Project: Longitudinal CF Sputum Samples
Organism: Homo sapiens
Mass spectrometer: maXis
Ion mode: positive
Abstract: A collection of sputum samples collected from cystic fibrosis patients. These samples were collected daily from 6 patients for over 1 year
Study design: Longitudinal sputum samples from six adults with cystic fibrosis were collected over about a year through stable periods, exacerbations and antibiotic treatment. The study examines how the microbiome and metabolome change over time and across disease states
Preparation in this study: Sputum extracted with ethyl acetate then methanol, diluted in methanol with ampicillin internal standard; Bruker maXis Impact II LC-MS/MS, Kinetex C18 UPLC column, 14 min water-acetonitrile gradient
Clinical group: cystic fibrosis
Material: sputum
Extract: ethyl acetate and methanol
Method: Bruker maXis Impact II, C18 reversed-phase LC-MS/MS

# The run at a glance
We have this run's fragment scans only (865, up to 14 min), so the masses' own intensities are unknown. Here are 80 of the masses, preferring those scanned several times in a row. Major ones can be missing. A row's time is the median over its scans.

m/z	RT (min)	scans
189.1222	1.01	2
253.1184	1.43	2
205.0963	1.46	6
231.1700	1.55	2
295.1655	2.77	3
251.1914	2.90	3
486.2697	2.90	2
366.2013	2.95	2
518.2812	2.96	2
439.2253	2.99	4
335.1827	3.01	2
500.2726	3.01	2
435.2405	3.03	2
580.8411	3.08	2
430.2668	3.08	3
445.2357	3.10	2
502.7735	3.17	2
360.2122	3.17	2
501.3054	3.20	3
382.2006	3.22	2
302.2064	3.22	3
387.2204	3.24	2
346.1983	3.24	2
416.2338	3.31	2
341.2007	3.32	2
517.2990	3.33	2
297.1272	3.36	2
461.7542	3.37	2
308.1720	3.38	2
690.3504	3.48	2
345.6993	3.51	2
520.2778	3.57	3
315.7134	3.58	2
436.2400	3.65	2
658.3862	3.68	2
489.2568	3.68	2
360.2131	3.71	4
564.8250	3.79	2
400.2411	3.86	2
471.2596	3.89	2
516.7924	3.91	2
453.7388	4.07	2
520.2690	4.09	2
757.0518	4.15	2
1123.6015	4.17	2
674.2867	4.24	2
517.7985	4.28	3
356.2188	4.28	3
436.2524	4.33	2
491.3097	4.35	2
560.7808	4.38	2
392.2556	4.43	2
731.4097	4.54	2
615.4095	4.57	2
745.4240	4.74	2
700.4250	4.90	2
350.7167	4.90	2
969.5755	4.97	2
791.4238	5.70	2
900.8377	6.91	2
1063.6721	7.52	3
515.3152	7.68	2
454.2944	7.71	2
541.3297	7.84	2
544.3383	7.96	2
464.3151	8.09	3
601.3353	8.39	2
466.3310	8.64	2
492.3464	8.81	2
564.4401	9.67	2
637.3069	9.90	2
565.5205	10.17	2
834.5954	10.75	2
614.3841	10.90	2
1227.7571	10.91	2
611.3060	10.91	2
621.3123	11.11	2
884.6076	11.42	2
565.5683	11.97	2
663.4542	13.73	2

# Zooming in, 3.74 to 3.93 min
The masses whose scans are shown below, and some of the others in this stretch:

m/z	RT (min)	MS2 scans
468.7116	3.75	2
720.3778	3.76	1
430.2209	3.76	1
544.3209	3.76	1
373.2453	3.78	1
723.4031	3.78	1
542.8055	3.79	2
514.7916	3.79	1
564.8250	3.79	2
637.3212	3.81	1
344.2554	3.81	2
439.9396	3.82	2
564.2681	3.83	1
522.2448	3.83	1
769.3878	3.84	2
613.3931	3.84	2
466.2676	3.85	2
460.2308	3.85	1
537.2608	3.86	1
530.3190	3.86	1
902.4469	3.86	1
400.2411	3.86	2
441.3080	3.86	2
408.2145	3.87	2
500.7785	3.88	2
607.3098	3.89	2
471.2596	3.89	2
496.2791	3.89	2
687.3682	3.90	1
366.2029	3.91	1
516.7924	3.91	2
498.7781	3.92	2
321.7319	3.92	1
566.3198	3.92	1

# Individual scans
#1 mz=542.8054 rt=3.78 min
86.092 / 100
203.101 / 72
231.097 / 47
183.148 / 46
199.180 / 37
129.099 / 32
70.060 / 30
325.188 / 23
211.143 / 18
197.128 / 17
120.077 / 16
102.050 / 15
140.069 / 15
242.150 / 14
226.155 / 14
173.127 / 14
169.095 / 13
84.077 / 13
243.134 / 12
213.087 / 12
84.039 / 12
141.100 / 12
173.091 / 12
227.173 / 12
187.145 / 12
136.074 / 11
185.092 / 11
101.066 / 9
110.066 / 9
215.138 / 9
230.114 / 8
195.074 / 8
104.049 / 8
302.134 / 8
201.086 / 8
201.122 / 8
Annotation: Low-mass fragments fit 173.091 C7H13N2O3+, 104.049 C7H6N+. No confident formula. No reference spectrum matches.

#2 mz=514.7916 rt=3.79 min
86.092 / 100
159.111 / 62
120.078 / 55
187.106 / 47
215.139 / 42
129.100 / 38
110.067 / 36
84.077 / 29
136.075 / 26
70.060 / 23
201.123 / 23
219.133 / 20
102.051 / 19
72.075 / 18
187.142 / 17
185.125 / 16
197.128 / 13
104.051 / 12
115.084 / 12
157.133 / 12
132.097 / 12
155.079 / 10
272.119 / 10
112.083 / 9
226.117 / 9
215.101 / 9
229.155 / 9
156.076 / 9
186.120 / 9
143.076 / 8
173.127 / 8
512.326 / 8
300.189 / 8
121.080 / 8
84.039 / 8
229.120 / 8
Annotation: Low-mass fragments fit 157.133 C8H17N2O+, 156.076 C6H10N3O2+. No confident formula. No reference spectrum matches.

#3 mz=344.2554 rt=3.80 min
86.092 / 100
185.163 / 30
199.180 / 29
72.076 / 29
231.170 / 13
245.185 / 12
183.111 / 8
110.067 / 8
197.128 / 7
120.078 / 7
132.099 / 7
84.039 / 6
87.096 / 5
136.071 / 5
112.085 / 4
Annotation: Tentative composition C17H34N3O4+. This scan alone may not settle the call. Much of the strong signal is not assigned to this ion.

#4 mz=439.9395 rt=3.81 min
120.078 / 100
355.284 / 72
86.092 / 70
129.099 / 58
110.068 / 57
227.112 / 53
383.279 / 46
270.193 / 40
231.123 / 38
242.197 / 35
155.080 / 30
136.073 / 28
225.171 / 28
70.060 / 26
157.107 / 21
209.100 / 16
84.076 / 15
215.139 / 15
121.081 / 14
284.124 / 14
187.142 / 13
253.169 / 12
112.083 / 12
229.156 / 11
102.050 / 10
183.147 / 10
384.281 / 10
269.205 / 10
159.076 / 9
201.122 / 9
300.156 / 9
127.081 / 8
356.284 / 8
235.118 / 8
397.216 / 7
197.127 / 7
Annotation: Low-mass fragments fit 159.076 C6H11N2O3+. No confident formula. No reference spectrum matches.

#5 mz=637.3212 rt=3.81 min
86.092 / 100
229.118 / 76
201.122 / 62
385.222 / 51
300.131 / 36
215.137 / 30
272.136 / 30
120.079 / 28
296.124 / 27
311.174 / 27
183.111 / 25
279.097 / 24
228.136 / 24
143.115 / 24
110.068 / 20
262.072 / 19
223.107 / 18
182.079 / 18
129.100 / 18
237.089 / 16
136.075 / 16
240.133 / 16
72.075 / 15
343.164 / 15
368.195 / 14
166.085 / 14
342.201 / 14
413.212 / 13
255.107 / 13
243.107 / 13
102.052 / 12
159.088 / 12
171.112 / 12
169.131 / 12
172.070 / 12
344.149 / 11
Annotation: Tentative composition C29H45N6O10+. Estimated probability 0.60.
Peak formulas, by exact mass:
  368.195: C21H26N3O3+
  342.201: C16H28N3O5+
  296.124: C13H18N3O5+
  262.072: C14H8N5O+
  240.133: C11H18N3O3+
  237.089: C12H9N6+
  229.118: C10H17N2O4+
  223.107: C11H15N2O3+
  183.111: C7H13N5O+•
  182.079: C7H10N4O2+•
  172.070: C6H10N3O3+
  171.112: C8H15N2O2+
  166.085: C9H12NO2+
  159.088: C5H11N4O2+

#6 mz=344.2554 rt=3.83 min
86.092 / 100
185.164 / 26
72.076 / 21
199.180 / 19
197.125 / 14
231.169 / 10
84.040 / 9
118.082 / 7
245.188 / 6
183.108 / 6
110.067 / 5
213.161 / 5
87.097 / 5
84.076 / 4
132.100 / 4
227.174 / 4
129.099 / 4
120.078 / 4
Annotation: Tentative composition C17H34N3O4+. This scan alone may not settle the call. Much of the strong signal is not assigned to this ion.

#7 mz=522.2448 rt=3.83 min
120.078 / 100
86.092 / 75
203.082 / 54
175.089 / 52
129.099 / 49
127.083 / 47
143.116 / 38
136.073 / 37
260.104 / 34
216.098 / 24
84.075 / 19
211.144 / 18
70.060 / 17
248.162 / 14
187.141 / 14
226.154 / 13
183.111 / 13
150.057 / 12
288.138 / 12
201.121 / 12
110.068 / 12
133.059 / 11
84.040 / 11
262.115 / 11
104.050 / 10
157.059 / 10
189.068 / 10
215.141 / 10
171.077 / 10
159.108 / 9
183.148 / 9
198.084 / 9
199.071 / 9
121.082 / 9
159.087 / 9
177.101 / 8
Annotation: Low-mass fragments fit 104.050 C7H6N+. No confident formula. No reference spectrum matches.

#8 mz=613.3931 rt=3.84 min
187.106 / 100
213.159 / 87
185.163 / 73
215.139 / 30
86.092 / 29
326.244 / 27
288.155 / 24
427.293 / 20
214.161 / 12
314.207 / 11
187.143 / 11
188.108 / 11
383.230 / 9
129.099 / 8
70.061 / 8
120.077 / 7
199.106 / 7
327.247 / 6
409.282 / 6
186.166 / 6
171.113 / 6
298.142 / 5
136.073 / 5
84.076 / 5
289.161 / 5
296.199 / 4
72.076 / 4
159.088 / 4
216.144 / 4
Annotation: Ion C29H53N6O8+, likely [M+H]+ of C29H52N6O8; structure open. Estimated probability 0.88. Likely class: Polypeptides.
Peak formulas, by exact mass:
  326.244: C17H32N3O3+
  314.207: C15H28N3O4+
  296.199: C20H26NO+
  288.155: C12H22N3O5+
  215.139: C10H19N2O3+
  213.159: C11H21N2O2+
  199.106: C9H15N2O3+
  187.143: C9H19N2O2+
  171.113: C8H15N2O2+

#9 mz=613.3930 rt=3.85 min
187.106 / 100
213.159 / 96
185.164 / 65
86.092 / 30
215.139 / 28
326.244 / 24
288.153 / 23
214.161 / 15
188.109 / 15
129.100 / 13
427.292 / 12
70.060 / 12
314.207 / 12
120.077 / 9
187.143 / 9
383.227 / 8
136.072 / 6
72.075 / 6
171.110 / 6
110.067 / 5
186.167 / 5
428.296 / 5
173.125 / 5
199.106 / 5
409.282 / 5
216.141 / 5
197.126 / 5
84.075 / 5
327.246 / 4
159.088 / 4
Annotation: Ion C29H53N6O8+, likely [M+H]+ of C29H52N6O8; structure open. Estimated probability 0.88. Likely class: Polypeptides.
Peak formulas, by exact mass:
  383.227: C18H31N4O5+
  314.207: C15H28N3O4+
  215.139: C10H19N2O3+
  213.159: C11H21N2O2+
  185.164: C10H21N2O+

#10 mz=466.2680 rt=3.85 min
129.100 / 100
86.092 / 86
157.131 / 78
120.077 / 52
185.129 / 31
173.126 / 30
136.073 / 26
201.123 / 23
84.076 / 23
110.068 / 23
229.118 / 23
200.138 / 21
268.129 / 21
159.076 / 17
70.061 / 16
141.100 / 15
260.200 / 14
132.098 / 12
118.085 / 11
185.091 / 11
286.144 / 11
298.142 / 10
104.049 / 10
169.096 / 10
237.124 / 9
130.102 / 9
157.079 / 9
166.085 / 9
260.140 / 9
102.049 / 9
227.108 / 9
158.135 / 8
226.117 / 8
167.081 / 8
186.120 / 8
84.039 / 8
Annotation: Low-mass fragments fit 118.085 C5H12NO2+, 104.049 C7H6N+. No confident formula. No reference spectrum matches.

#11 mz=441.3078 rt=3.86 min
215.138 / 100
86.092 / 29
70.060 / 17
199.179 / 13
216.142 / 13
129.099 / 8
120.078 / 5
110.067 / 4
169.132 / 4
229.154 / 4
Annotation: Ion C22H41N4O5+, likely [M+H]+ of C22H40N4O5; structure open. Estimated probability 0.95.
Candidates for C22H40N4O5 [M+H]+, with the chance of each:
  CCC(C)C(NC(=O)C(N)CC(C)C)C(=O)N1CCCC1C(=O)NC(C(=O)O)C(C)C (in silico), p=0.05
  CC(C)CC(N)C(=O)NC(CC(C)C)C(=O)N1CCCC1C(=O)NC(C(=O)O)C(C)C (in silico), p=0.04
  CCC(C)C(N)C(=O)NC(C(=O)N1CCCC1C(=O)NC(C(=O)O)C(C)C)C(C)CC (in silico), p=0.03
  CCC(C)C(N)C(=O)NC(CC(C)C)C(=O)N1CCCC1C(=O)NC(C(=O)O)C(C)C (in silico), p=0.03
  not listed, p=0.85
Peak formulas, by exact mass:
  229.154: C11H21N2O3+
  215.138: C10H19N2O3+
  199.179: C11H23N2O+

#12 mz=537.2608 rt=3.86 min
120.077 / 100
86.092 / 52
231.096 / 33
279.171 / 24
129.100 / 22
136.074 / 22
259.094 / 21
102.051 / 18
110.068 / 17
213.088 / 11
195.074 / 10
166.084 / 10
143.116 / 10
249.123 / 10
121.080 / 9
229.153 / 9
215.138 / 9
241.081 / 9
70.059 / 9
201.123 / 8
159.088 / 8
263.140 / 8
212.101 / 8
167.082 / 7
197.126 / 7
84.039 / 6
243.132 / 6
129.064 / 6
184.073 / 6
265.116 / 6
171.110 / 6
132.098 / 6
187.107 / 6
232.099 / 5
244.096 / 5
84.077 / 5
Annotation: The ion is C25H37N4O9+. Estimated probability 0.94.
Peak formulas, by exact mass:
  279.171: C18H21N3+•
  265.116: C13H17N2O4+
  259.094: C13H13N3O3+•
  249.123: C13H17N2O3+
  244.096: C14H14NO3+
  243.132: C11H19N2O4+
  241.081: C10H13N2O5+
  231.096: C9H15N2O5+
  229.153: C11H21N2O3+
  215.138: C10H19N2O3+
  213.088: C9H13N2O4+
  187.107: C8H15N2O3+
  159.088: C5H11N4O2+

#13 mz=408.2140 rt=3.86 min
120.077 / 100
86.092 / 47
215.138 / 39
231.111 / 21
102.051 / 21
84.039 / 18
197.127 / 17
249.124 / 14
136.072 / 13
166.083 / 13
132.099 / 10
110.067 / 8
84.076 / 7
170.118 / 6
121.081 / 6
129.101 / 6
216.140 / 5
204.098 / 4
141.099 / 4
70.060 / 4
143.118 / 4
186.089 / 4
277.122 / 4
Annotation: Ion C20H30N3O6+, likely [M+H]+ of C20H29N3O6; structure open. Estimated probability 0.95. Likely class: Polypeptides.
Candidates for C20H29N3O6 [M+H]+, with the chance of each:
  Glu-Phe-Ile, CCC(C)C(NC(=O)C(Cc1ccccc1)NC(=O)C(N)CCC(=O)O)C(=O)O, p=0.10
  Glu-Ile-Phe, CCC(C)C(NC(=O)C(N)CCC(=O)O)C(=O)NC(Cc1ccccc1)C(=O)O, p=0.07
  not listed, p=0.83
Peak formulas, by exact mass:
  277.122: C19H17O2+
  249.124: C13H17N2O3+
  231.111: C13H15N2O2+
  215.138: C10H19N2O3+
  204.098: C7H14N3O4+
  197.127: C10H17N2O2+
  143.118: C7H15N2O+

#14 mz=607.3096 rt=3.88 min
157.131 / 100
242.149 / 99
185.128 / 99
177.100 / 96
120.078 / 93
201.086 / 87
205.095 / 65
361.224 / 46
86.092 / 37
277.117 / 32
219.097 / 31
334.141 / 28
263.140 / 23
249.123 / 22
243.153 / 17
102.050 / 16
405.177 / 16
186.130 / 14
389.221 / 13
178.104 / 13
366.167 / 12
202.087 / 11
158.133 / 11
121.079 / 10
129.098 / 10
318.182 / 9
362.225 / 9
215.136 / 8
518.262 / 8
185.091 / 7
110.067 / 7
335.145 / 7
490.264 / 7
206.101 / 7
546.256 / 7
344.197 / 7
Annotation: Ion C28H43N6O9+, likely [M+H]+ of C28H42N6O9; structure open. Estimated probability 0.81.
Candidates for C28H42N6O9 [M+H]+, with the chance of each:
  CC(C)CC(NC(=O)C(C)N)C(=O)NCC(=O)NC(Cc1ccccc1)C(=O)NC(CCC(=O)O)C(=O)NC(C)C(=O)O (in silico), p=0.11
  not listed, p=0.89
Peak formulas, by exact mass:
  546.256: C26H36N5O8+ (loss of C2H7NO)
  518.262: C25H36N5O7+ (loss of C3H7NO2)
  490.264: C24H36N5O6+
  405.177: C19H25N4O6+
  389.221: C25H29N2O2+
  344.197: C19H26N3O3+
  334.141: C18H22O6+•
  263.140: C17H17N3+•
  249.123: C13H17N2O3+
  242.149: C11H20N3O3+
  205.095: C9H11N5O+•
  201.086: C8H13N2O4+
  185.128: C9H17N2O2+
  185.091: C8H13N2O3+

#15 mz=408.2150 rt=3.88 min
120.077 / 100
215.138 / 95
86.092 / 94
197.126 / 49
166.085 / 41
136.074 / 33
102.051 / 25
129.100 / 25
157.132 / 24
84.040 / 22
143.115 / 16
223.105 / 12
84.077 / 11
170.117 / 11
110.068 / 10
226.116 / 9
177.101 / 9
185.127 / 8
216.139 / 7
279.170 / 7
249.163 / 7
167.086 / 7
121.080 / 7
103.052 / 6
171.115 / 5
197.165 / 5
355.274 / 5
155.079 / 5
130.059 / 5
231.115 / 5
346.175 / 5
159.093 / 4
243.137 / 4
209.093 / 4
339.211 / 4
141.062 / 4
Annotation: The ion is C20H30N3O6+. This scan alone may not settle the call.

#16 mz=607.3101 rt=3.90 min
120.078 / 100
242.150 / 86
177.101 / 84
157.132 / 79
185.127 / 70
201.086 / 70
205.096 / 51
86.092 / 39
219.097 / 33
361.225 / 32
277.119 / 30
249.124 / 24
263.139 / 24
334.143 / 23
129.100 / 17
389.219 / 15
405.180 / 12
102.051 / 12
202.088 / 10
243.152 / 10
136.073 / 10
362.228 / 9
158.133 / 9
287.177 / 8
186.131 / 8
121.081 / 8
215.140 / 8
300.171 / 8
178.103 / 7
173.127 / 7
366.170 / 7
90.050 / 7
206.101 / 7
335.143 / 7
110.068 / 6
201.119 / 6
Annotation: Ion C28H43N6O9+, likely [M+H]+ of C28H42N6O9; structure open. Estimated probability 0.81.
Candidates for C28H42N6O9 [M+H]+, with the chance of each:
  CC(C)CC(NC(=O)C(C)N)C(=O)NCC(=O)NC(Cc1ccccc1)C(=O)NC(CCC(=O)O)C(=O)NC(C)C(=O)O (in silico), p=0.11
  not listed, p=0.89
Peak formulas, by exact mass:
  405.180: C21H27NO7+•
  366.170: C22H24NO4+
  287.177: C22H23+
  263.139: C14H19N2O3+
  249.124: C13H17N2O3+
  242.150: C11H20N3O3+
  219.097: C8H15N2O5+
  205.096: C11H13N2O2+
  201.086: C8H13N2O4+
  177.101: C10H13N2O+
  173.127: C8H17N2O2+

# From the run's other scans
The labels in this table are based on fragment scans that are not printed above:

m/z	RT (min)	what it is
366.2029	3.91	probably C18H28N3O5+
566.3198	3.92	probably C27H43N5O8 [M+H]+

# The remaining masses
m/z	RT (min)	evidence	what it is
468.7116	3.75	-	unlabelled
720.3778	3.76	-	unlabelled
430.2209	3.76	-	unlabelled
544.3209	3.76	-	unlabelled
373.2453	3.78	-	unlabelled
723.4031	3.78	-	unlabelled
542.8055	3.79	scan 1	unlabelled
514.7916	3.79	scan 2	unlabelled
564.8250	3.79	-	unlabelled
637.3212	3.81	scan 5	tentatively C29H45N6O10+
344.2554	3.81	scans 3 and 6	tentatively C17H34N3O4+ (the spectrum may be mixed)
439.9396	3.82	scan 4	unlabelled
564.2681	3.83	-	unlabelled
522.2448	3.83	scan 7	unlabelled
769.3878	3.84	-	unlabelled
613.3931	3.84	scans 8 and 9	probably C29H52N6O8 [M+H]+
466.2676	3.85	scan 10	unlabelled
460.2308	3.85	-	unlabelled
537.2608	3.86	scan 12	C25H37N4O9+
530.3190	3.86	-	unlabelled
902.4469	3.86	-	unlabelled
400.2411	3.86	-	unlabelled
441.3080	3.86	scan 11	probably C22H40N4O5 [M+H]+
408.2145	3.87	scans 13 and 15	probably C20H29N3O6 [M+H]+
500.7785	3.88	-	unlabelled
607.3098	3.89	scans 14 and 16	probably C28H42N6O9 [M+H]+
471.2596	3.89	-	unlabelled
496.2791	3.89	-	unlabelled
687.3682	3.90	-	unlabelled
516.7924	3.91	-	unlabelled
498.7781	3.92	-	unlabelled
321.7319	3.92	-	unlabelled